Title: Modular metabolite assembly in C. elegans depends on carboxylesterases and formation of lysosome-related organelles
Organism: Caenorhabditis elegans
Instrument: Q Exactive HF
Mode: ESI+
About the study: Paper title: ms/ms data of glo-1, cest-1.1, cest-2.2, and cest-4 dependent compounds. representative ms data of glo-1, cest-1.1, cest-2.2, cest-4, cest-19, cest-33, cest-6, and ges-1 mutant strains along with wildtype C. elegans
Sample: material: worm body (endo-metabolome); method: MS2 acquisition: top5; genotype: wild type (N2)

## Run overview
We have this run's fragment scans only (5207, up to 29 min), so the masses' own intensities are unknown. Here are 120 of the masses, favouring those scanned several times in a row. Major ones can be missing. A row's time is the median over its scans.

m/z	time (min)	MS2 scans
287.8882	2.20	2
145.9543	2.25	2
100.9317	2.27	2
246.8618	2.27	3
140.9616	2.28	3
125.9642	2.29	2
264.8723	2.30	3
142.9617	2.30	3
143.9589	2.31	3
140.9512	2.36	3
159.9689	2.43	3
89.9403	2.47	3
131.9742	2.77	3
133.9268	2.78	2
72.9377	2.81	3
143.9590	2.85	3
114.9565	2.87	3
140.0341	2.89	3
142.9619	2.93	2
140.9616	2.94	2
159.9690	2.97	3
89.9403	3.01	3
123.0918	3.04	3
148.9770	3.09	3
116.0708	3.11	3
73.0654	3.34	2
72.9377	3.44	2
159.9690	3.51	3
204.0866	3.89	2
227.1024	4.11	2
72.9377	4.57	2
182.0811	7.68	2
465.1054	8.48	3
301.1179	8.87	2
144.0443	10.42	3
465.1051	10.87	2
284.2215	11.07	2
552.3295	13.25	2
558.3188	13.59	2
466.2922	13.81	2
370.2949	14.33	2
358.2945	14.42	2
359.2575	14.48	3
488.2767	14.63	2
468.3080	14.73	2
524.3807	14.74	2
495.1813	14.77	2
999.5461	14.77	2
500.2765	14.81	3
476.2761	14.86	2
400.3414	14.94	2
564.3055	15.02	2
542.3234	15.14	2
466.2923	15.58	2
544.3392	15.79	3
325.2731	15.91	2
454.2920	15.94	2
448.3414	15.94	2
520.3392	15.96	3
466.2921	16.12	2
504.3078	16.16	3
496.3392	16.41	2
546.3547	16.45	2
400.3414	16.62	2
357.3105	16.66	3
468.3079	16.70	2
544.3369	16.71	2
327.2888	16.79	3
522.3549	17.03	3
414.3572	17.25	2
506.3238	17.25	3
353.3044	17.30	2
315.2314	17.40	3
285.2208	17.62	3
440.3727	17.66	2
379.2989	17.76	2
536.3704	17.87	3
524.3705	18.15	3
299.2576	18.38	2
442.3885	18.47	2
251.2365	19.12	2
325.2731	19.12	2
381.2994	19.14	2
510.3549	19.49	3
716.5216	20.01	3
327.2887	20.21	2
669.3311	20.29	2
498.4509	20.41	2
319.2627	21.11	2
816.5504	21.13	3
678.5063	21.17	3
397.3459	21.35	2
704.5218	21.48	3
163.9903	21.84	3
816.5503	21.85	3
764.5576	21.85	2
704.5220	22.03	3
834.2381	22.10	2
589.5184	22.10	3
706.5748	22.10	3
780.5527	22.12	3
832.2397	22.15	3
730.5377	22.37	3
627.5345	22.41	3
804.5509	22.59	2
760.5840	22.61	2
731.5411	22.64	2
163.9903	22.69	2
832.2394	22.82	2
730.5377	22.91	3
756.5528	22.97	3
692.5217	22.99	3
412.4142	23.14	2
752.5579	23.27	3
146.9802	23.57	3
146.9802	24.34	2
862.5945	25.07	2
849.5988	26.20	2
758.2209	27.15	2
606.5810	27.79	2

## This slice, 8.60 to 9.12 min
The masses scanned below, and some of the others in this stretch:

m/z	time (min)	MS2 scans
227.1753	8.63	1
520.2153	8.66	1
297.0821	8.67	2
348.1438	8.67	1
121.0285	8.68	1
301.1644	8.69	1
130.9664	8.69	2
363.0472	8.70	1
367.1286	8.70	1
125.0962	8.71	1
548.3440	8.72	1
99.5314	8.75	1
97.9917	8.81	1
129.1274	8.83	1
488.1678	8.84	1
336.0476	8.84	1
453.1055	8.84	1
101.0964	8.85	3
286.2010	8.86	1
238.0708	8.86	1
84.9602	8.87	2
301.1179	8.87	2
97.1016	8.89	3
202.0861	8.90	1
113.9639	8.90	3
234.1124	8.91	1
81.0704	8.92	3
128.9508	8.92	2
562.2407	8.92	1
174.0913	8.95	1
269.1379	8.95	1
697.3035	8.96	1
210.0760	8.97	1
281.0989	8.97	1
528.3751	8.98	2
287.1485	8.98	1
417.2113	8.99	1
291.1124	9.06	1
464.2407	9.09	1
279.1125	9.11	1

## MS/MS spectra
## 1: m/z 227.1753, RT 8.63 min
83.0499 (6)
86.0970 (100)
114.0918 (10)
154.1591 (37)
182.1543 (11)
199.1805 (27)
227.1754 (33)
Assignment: [M+H]+ of C12H22N2O2; a weak lead is Cyclo(L-leucyl-leucyl), CC(C)CC1NC(=O)C(CC(C)C)NC1=O or something close to it.
Annotated peaks:
83.0499 = C5H7O+
86.0970 = C5H12N+
114.0918 = C6H12NO+
154.1591 = C10H20N+ (loss of C2H3NO2)
182.1543 = C11H20NO+ (loss of CH3NO)
199.1805 = C11H23N2O+ (loss of CO)
227.1754 = precursor

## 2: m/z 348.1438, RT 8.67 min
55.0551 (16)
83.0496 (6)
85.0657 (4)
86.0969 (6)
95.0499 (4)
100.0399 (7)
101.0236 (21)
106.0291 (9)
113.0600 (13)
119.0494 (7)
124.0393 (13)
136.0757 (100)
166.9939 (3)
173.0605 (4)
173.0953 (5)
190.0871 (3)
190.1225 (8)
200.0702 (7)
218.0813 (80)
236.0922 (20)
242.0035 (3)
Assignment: Tentative composition C18H22NO6+.
Annotated peaks:
55.0551 = C4H7+
83.0496 = C5H7O+
86.0969 = C5H12N+
100.0399 = C4H6NO2+
101.0236 = C4H5O3+
106.0291 = C6H4NO+
113.0600 = C6H9O2+
119.0494 = C8H7O+
124.0393 = C6H6NO2+
136.0757 = C8H10NO+
190.1225 = C12H16NO+
218.0813 = C12H12NO3+
236.0922 = C12H14NO4+

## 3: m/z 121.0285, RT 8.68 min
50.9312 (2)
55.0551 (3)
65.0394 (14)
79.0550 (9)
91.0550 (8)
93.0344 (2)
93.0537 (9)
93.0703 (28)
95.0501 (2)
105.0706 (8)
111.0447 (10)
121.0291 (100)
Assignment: Composition C7H5O2+; not identified further.

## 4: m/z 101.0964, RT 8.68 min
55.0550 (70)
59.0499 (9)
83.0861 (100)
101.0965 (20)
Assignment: C6H13O+; most likely C6H12O as [M+H]+. No structure assigned.
Annotated peaks:
55.0550 = C4H7+ (loss of C2H6O)
59.0499 = C3H7O+ (loss of C3H6)
83.0861 = C6H11+ (loss of H2O)
101.0965 = precursor

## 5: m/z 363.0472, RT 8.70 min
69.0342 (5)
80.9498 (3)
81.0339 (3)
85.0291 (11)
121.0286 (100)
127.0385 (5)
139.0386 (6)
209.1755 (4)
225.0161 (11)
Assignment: Small ions: 85.0291 C4H5O2+, 69.0342 C4H5O+. No formula scored well. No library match.

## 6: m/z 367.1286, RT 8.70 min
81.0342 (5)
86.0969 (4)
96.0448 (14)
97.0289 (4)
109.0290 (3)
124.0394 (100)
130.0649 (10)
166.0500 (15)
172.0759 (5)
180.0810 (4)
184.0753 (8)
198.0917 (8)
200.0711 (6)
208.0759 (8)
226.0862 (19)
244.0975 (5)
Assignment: Small ions: 166.0500 C8H8NO3+, 124.0394 C6H6NO2+, 96.0448 C5H6NO+, 81.0342 C5H5O+. No formula scored well. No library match.

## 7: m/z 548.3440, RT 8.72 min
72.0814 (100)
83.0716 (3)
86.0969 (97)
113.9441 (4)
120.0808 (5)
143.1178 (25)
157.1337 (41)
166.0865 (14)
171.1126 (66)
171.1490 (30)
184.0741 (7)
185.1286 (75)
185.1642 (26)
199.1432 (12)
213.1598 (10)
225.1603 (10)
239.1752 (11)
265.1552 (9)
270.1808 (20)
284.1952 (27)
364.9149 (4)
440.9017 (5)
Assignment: Tentative composition C28H46N5O6+.
Candidates for C28H45N5O6 [M+H]+, with the chance of each:
CCC(C)C(N)C(=O)NC(C)C(=O)NC(C(=O)NC(C(=O)NC(Cc1ccccc1)C(=O)O)C(C)C)C(C)C (in silico): 0.11
something else: 0.89
Annotated peaks:
72.0814 = C4H10N+
86.0969 = C5H12N+
120.0808 = C8H10N+
143.1178 = C7H15N2O+
157.1337 = C8H17N2O+
166.0865 = C9H12NO2+
171.1126 = C8H15N2O2+
171.1490 = C9H19N2O+
185.1286 = C9H17N2O2+
213.1598 = C11H21N2O2+
225.1603 = C12H21N2O2+
239.1752 = C11H21N5O+•
265.1552 = C14H21N2O3+

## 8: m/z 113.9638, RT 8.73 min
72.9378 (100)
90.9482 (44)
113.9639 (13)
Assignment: Likely iron adduct ion: FeC2H4NO+.

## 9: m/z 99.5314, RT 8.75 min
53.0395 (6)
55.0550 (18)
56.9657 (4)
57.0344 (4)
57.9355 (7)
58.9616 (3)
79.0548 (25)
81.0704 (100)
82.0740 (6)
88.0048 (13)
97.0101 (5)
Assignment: No formula scored well. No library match.

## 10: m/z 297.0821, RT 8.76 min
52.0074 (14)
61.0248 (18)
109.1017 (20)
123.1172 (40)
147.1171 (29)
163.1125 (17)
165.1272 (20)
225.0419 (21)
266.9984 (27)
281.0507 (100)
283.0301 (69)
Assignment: Likely siloxane background ion. This scan alone may not settle the call.

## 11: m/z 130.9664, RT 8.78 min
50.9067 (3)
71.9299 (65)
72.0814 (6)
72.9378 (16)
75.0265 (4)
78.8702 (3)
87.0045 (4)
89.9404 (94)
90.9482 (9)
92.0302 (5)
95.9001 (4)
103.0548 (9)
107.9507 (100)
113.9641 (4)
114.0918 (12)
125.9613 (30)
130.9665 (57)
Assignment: Likely inorganic or metal-containing ion.

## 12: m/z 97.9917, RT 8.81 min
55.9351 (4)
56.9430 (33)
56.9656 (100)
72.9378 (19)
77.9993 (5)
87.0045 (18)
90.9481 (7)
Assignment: Likely inorganic or metal-containing ion.

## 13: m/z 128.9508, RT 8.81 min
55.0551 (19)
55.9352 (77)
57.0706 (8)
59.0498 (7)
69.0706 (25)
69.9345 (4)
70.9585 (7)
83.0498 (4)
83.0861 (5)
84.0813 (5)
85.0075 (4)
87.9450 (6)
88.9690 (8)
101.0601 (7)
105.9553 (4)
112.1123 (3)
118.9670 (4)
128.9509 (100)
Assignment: No formula scored well. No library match.

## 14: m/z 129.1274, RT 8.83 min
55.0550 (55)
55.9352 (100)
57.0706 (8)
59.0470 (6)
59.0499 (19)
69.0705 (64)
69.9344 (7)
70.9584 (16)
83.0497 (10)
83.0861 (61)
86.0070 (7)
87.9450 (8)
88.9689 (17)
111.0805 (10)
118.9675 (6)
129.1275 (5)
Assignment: C8H17O+; most likely C8H16O as [M+H]+. No structure assigned.
Candidates for C8H16O [M+H]+, with the chance of each:
1-Octen-3-ol, C=CC(O)CCCCC: 0.18
something else: 0.82
Annotated peaks:
55.0550 = C4H7+ (loss of C4H10O)
57.0706 = C4H9+ (loss of C4H8O)
59.0499 = C3H7O+ (loss of C5H10)
69.0705 = C5H9+ (loss of C3H8O)
83.0861 = C6H11+ (loss of C2H6O)
129.1275 = precursor

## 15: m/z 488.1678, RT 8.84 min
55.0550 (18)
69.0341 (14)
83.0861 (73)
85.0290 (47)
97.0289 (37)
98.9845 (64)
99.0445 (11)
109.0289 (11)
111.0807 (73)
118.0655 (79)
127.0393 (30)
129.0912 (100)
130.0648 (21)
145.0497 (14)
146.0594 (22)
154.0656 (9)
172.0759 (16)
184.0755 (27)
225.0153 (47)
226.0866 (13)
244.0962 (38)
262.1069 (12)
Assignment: Small ions: 129.0912 C7H13O2+, 127.0393 C6H7O3+, 118.0655 C8H8N+, 111.0807 C7H11O+, 109.0289 C6H5O2+, 99.0445 C5H7O2+, 97.0289 C5H5O2+, 85.0290 C4H5O2+, 83.0861 C6H11+, 69.0341 C4H5O+. No formula scored well. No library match.

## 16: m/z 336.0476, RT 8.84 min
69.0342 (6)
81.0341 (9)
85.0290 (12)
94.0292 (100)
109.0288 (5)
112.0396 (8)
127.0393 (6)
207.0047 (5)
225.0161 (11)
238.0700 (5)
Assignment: Tentative composition C11H15NO9P+.
Annotated peaks:
69.0342 = C4H5O+
81.0341 = C5H5O+
85.0290 = C4H5O2+
94.0292 = C5H4NO+
109.0288 = C6H5O2+
112.0396 = C5H6NO2+
127.0393 = C6H7O3+
225.0161 = C6H10O7P+

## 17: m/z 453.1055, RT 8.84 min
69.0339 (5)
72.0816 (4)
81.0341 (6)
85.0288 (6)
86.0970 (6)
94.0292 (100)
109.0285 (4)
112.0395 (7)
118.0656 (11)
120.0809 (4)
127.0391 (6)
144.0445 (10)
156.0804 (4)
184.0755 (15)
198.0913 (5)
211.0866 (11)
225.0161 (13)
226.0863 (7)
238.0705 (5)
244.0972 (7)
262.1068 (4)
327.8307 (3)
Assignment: [M+H]+ of C19H21N2O9P; a weak lead is O=C(OC1C(OP(=O)(O)O)C(O)C(CO)OC1n1ccc2ccccc21)c1ccc[nH]1 or something close to it. Class: Indoles and derivatives.
Candidates for C19H21N2O9P [M+H]+, with the chance of each:
O=C(OC1C(OP(=O)(O)O)C(O)C(CO)OC1n1ccc2ccccc21)c1ccc[nH]1: 0.26
O=C(OCC1OC(n2ccc3ccccc32)C(O)C(OP(=O)(O)O)C1O)c1ccc[nH]1: 0.14
something else: 0.60
Annotated peaks:
69.0339 = C4H5O+
81.0341 = C5H5O+
85.0288 = C4H5O2+
86.0970 = C5H12N+
94.0292 = C5H4NO+
109.0285 = C6H5O2+
112.0395 = C5H6NO2+
118.0656 = C8H8N+
127.0391 = C6H7O3+
144.0445 = C9H6NO+
184.0755 = C12H10NO+
198.0913 = C13H12NO+
211.0866 = C13H11N2O+
225.0161 = C6H10O7P+
226.0863 = C14H12NO2+
244.0972 = C14H14NO3+

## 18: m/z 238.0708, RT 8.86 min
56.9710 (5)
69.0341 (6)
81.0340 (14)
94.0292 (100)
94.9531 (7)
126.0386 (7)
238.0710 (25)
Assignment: Candidate ion formulas, none certain: C11H12NO5+ 0.80. The first would be C11H11NO5 as [M+H]+. Under C11H12NO5+: assigned product ions: 94.0292 C5H4NO+, 81.0340 C5H5O+, 69.0341 C4H5O+. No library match.

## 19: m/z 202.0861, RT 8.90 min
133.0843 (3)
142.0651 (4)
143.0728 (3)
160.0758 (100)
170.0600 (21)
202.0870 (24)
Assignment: Tentative composition C12H12NO2+.
Annotated peaks:
160.0758 = C10H10NO+ (loss of C2H2O)
170.0600 = C11H8NO+ (loss of CH4O)
202.0870 = precursor

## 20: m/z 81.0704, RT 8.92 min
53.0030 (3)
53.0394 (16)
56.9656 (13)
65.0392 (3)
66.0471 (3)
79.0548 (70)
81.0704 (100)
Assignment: Precursor loses C2H4 to 53.0394. Small ions: 79.0548 C6H7+. No formula scored well. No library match.

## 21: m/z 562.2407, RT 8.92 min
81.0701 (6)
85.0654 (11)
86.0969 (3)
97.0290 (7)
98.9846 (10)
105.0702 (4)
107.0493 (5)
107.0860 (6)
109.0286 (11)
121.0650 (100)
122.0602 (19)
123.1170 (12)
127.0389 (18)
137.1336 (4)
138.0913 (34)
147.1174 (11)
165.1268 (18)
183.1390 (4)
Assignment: Candidate ion formulas, none certain: C25H41NO11P+ 0.75; C30H37NNaO8+ 0.19. Under C25H41NO11P+: assigned ions: 183.1390 C11H19O2+, 147.1174 C11H15+, 138.0913 C8H12NO+, 137.1336 C10H17+, 127.0389 C6H7O3+, 123.1170 C9H15+, 122.0602 C7H8NO+, 121.0650 C8H9O+, 109.0286 C6H5O2+, 107.0860 C8H11+, 107.0493 C7H7O+, 98.9846 H4O4P+, 97.0290 C5H5O2+, 85.0654 C5H9O+, 81.0701 C6H9+. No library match.

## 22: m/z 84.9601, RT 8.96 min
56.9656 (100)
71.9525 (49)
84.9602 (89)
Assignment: Likely inorganic or metal-containing ion.

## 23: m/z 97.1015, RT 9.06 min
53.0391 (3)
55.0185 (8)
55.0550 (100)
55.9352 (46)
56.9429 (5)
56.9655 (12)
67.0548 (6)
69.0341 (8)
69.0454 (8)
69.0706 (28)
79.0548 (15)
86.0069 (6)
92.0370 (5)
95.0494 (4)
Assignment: Precursor loses C2H4 to 69.0706, C3H6 to 55.0550. Small ions: 69.0706 C5H9+, 67.0548 C5H7+. No formula scored well. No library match.

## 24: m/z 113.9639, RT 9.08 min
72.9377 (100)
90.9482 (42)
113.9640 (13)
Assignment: Likely iron adduct ion: FeC2H4NO+.

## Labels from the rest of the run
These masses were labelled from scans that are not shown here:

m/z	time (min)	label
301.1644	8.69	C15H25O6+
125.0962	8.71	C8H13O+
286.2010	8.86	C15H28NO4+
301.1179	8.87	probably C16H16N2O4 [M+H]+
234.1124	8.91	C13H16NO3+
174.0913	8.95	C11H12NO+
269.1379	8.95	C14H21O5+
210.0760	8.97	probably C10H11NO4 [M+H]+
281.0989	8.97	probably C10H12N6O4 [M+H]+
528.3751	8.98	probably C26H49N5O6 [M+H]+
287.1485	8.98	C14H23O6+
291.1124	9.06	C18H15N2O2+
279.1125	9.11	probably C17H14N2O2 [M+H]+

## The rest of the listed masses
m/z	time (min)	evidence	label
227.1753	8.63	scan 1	tentatively Cyclo(L-leucyl-leucyl) or an isomer, C12H22N2O2 [M+H]+
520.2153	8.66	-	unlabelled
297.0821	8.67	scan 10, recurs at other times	probably a siloxane background ion (perhaps background, or a peak's tail)
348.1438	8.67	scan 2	tentatively C18H22NO6+
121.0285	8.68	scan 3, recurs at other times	probably C7H5O2+ (perhaps background, or a peak's tail)
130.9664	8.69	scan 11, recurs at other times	probably an inorganic or metal-containing ion (perhaps background, or a peak's tail)
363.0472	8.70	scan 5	unlabelled
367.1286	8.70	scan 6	unlabelled
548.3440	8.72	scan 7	tentatively C28H46N5O6+
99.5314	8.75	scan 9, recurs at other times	unlabelled (perhaps background, or a peak's tail)
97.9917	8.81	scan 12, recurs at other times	probably an inorganic or metal-containing ion (perhaps background, or a peak's tail)
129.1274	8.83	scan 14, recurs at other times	probably C8H16O [M+H]+ (perhaps background, or a peak's tail)
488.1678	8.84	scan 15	unlabelled
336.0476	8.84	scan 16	tentatively C11H15NO9P+
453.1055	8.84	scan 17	tentatively O=C(OC1C(OP(=O)(O)O)C(O)C(CO)OC1n1ccc2ccccc21)c1ccc[nH]1 or an isomer, C19H21N2O9P [M+H]+
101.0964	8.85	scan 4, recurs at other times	probably C6H12O [M+H]+ (perhaps background, or a peak's tail)
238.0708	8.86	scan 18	unlabelled
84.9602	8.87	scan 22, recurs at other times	probably an inorganic or metal-containing ion (perhaps background, or a peak's tail)
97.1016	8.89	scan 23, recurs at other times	unlabelled (perhaps background, or a peak's tail)
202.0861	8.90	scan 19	tentatively C12H12NO2+
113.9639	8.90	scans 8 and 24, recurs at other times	probably an iron adduct ion (perhaps background, or a peak's tail)
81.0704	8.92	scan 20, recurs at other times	unlabelled (perhaps background, or a peak's tail)
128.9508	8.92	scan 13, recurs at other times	unlabelled (perhaps background, or a peak's tail)
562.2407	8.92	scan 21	unlabelled
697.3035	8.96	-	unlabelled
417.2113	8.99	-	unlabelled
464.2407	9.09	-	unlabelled